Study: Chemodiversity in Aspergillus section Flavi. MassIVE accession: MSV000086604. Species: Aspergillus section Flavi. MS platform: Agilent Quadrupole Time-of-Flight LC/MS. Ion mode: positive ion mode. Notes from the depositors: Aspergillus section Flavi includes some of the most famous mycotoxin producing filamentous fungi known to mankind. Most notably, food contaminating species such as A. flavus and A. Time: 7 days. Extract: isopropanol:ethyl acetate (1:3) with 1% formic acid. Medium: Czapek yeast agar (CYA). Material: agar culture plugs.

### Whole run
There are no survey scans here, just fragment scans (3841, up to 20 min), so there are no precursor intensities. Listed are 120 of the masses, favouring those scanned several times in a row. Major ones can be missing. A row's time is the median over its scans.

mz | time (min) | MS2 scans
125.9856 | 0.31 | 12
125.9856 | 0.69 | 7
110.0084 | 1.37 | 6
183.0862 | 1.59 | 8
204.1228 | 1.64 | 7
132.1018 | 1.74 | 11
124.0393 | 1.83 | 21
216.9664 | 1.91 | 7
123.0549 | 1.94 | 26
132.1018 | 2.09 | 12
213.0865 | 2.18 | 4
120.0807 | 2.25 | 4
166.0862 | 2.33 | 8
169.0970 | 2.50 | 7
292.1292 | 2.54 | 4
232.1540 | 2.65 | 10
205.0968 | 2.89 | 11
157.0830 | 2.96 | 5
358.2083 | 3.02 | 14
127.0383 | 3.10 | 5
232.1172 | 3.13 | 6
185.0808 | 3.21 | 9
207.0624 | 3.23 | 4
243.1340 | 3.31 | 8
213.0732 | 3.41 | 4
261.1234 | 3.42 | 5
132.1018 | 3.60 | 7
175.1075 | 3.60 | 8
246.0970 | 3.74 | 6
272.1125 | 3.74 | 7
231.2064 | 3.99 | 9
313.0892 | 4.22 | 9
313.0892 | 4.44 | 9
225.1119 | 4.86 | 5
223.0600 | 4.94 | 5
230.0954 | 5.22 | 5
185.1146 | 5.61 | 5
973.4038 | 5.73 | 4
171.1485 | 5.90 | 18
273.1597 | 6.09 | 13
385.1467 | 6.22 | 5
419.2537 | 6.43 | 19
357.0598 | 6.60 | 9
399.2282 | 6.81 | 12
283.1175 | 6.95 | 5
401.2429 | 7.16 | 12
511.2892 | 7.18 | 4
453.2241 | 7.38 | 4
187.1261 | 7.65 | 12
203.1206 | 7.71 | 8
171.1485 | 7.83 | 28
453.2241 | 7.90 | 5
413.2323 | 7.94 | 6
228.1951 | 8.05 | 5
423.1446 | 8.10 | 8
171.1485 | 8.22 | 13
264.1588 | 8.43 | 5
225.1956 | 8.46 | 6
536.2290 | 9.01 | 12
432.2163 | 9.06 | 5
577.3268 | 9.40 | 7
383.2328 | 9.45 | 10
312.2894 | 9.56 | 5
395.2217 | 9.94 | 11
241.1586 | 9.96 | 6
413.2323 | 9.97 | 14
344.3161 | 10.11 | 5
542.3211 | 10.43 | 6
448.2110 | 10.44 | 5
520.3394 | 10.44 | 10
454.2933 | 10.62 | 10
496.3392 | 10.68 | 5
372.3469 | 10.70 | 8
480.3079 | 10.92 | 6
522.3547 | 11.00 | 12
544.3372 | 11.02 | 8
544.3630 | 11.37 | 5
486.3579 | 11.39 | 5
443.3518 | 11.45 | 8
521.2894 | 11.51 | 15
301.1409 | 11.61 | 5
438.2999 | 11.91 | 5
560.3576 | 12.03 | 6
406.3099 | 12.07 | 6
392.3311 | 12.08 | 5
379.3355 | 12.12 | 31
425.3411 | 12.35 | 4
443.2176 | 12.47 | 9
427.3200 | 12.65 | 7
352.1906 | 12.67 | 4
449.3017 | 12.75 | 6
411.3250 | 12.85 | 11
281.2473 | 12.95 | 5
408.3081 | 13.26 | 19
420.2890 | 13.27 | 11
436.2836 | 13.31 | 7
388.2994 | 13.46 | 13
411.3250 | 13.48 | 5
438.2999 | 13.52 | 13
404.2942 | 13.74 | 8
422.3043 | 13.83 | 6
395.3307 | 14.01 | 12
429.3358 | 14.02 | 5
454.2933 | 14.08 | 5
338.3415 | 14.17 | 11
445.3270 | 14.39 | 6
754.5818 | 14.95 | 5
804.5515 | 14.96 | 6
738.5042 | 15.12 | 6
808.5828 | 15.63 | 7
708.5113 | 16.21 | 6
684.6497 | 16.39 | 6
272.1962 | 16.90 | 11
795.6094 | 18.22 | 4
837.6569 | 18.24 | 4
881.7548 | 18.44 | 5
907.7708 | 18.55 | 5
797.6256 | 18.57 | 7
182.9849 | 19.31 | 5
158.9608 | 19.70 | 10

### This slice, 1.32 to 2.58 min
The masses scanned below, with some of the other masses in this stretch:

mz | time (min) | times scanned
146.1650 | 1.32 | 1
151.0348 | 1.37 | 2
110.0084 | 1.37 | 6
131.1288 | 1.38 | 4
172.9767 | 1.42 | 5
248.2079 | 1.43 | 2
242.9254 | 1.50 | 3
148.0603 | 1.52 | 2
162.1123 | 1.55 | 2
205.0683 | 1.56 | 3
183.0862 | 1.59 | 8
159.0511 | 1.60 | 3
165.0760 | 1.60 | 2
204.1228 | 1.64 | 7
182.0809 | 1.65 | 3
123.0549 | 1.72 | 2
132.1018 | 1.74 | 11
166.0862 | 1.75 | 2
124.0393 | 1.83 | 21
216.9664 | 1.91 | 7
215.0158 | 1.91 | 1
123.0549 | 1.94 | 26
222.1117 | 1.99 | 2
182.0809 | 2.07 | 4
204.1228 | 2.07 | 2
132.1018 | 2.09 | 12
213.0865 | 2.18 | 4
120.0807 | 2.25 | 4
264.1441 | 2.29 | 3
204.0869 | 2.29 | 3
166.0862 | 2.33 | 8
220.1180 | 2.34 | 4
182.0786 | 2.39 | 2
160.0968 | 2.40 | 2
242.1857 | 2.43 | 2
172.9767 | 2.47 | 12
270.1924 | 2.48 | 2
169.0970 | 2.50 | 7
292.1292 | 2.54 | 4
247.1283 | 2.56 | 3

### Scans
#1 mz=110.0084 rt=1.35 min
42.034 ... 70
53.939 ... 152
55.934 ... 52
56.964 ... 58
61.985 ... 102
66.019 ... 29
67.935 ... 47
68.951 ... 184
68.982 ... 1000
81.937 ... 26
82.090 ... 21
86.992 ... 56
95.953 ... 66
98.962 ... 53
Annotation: Likely inorganic or metal-containing ion.

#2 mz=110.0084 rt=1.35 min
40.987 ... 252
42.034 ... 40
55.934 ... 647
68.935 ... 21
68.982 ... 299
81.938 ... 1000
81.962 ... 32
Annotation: Likely inorganic or metal-containing ion.

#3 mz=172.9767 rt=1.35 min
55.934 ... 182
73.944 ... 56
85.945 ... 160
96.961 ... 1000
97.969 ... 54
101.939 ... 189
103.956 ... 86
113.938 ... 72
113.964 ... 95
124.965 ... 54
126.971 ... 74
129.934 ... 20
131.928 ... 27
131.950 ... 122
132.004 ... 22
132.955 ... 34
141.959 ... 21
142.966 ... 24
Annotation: Likely inorganic or metal-containing ion.

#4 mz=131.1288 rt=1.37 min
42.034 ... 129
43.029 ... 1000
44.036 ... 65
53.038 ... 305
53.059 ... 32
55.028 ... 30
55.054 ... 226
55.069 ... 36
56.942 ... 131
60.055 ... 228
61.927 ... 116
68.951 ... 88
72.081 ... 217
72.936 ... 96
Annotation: Likely Agmatine, N=C(N)NCCCCN (C5H14N4, [M+H]+).
Fragment ions:
72.081 C4H10N+
42.034 C2H4N+
Structure candidates for C5H14N4 [M+H]+, most likely first:
Agmatine, N=C(N)NCCCCN 0.87
none of these 0.13

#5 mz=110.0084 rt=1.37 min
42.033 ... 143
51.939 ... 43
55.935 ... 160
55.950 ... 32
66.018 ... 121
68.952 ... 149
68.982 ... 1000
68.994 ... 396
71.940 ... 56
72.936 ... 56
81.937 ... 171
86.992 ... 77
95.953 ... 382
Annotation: Tentative composition CH4NO5+. Much of the strong signal is not assigned to this ion.

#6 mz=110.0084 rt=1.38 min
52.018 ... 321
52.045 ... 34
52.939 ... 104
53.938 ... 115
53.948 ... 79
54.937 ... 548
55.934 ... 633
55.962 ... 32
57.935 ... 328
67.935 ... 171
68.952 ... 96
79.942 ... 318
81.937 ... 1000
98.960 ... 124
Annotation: Likely inorganic or metal-containing ion.

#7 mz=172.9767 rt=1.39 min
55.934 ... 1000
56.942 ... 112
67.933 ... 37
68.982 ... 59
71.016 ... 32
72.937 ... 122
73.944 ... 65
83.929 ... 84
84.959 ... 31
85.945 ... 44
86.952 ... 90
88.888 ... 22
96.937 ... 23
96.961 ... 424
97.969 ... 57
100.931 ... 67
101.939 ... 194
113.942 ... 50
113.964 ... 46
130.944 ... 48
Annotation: Likely inorganic or metal-containing ion.

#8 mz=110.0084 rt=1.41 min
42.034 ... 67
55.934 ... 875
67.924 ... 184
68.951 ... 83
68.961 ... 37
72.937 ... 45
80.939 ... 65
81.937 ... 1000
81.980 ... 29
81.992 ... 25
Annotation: Likely inorganic or metal-containing ion.

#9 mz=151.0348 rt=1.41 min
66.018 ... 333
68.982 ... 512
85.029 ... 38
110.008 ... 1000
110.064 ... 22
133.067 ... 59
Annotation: Tentative composition C3H7N2O5+. Another ion of the same compound would help confirm this.
Fragment ions:
110.008 CH4NO5+

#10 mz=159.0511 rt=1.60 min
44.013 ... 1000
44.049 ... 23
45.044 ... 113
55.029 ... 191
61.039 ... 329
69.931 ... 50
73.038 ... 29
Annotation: Likely Allantoin, NC(=O)NC1N=C(O)N=C1O (C4H6N4O3, [M+H]+).
Fragment ions:
55.029 C2H3N2+
44.013 CH2NO+
Structure candidates for C4H6N4O3 [M+H]+, most likely first:
Allantoin, NC(=O)NC1N=C(O)N=C1O 0.74
none of these 0.26

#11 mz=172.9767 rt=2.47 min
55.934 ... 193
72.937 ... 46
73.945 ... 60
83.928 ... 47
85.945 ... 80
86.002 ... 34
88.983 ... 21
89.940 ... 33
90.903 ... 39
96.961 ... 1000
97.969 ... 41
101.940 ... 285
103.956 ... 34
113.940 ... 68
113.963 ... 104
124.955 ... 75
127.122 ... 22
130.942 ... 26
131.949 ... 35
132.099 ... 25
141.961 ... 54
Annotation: Likely inorganic or metal-containing ion.

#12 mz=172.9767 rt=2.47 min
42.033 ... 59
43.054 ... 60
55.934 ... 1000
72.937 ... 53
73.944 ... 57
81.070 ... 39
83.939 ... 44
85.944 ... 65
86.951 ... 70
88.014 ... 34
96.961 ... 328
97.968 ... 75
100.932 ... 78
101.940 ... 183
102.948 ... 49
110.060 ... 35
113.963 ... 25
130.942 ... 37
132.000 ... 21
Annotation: Likely inorganic or metal-containing ion.

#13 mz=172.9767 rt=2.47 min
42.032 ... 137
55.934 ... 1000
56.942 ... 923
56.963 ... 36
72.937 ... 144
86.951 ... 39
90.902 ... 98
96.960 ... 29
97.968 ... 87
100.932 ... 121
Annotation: Likely inorganic or metal-containing ion.

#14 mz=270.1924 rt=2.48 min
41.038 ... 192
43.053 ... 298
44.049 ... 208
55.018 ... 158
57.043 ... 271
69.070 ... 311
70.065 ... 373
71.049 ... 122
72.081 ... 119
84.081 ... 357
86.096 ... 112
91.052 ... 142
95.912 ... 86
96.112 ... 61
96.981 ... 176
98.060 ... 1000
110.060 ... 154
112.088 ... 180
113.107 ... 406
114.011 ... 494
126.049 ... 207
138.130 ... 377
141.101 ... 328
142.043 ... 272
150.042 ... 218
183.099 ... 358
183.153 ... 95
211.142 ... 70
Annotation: Tentatively cyclo(L-Leu-Arg), CC(C)CC1NC(=O)C(CCCNC(=N)N)NC1=O or a related isomer (C12H23N5O2, [M+H]+). A better scan would help confirm this.
Fragment ions:
183.099 C8H13N3O2+•
113.107 C6H13N2+
110.060 C6H8NO+
98.060 C5H8NO+
86.096 C5H12N+
84.081 C5H10N+
72.081 C4H10N+
71.049 C4H7O+
70.065 C4H8N+
69.070 C5H9+
55.018 C3H3O+
44.049 C2H6N+
43.053 C3H7+
41.038 C3H5+
Structure candidates for C12H23N5O2 [M+H]+, most likely first:
cyclo(L-Leu-Arg), CC(C)CC1NC(=O)C(CCCNC(=N)N)NC1=O 0.39
CCC(C)C1NC(=O)C(CCCNC(=N)N)NC1=O (in silico) 0.06
none of these 0.55

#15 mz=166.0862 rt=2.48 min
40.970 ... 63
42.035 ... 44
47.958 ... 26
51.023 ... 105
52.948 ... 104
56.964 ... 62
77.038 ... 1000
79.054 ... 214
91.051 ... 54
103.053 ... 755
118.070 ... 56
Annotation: Ion formula C9H12NO2+; adduct and structure open. A better scan would help confirm this.
Fragment ions:
103.053 C8H7+
79.054 C6H7+
77.038 C6H5+
51.023 C4H3+

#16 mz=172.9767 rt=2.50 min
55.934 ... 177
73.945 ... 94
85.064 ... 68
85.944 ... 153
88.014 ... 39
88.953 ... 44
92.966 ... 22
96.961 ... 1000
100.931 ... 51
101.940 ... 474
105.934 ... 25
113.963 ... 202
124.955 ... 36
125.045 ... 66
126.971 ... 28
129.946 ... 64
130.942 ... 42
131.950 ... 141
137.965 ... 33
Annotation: Likely inorganic or metal-containing ion.

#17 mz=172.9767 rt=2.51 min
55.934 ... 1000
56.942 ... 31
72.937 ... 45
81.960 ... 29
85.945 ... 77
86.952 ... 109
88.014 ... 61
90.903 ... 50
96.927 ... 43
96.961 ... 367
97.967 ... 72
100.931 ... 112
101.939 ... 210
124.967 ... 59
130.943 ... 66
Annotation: Likely inorganic or metal-containing ion.

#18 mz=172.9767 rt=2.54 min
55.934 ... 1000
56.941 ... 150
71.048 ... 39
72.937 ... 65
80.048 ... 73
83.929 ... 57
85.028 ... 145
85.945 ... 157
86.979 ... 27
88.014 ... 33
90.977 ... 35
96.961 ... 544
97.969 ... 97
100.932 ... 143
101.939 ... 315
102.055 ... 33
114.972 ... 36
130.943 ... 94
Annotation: Likely inorganic or metal-containing ion.

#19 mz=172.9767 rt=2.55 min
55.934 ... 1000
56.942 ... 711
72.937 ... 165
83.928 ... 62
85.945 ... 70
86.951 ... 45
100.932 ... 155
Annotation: Likely inorganic or metal-containing ion.

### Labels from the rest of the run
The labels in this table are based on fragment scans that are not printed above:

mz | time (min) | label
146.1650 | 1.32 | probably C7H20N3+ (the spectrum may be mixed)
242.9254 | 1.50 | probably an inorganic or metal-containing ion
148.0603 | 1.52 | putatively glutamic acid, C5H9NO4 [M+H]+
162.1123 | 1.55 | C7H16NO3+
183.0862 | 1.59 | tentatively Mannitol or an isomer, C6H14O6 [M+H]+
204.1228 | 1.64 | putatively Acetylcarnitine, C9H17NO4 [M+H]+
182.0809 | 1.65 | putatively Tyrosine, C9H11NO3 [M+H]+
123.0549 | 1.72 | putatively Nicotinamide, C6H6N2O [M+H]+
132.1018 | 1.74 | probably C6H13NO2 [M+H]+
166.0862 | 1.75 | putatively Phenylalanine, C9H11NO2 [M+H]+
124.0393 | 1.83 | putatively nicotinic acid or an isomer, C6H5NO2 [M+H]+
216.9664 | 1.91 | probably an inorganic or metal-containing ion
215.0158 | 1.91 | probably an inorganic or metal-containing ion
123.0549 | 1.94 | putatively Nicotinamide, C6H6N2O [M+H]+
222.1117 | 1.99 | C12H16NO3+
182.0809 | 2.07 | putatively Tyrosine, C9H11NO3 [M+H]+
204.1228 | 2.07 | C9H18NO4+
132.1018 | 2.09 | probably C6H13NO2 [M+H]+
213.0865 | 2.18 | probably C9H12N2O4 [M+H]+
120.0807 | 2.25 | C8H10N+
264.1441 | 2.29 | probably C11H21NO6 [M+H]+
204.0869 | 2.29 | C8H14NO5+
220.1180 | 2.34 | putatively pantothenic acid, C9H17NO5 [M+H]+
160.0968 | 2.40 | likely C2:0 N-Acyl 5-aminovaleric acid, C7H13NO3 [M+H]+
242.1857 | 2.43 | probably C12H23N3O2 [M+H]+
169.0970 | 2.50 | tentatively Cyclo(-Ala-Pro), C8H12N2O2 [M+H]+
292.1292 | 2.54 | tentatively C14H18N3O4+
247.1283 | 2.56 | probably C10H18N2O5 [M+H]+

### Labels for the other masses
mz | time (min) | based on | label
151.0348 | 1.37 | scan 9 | tentatively C3H7N2O5+
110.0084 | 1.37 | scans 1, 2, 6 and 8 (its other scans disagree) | probably an inorganic or metal-containing ion
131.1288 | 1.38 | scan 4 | likely Agmatine, C5H14N4 [M+H]+
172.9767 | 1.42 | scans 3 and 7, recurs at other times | probably an inorganic or metal-containing ion (perhaps background, or a peak's tail)
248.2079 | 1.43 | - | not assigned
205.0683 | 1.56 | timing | probably [M+Na]+ of the molecule that gives 183.0862 (tentatively Mannitol or an isomer)
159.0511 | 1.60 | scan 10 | likely Allantoin, C4H6N4O3 [M+H]+
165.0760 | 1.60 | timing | probably [M+H-H2O]+ of the molecule that gives 183.0862 (tentatively Mannitol or an isomer)
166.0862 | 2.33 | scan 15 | probably C9H12NO2+
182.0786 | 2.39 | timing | probably [M+Na]+ of the molecule that gives 160.0968 (likely C2:0 N-Acyl 5-aminovaleric acid)
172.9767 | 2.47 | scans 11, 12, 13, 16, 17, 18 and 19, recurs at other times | probably an inorganic or metal-containing ion (perhaps background, or a peak's tail)
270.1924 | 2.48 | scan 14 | tentatively cyclo(L-Leu-Arg) or an isomer, C12H23N5O2 [M+H]+

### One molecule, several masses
- At 1.59 min, 3 masses probably come from one molecule, tentatively Mannitol or an isomer (C6H14O6): 183.0862 [M+H]+, 205.0683 [M+Na]+ and 165.0760 [M+H-H2O]+.
- At 2.40 min, 2 masses probably come from one molecule, likely C2:0 N-Acyl 5-aminovaleric acid (C7H13NO3): 160.0968 [M+H]+ and 182.0786 [M+Na]+.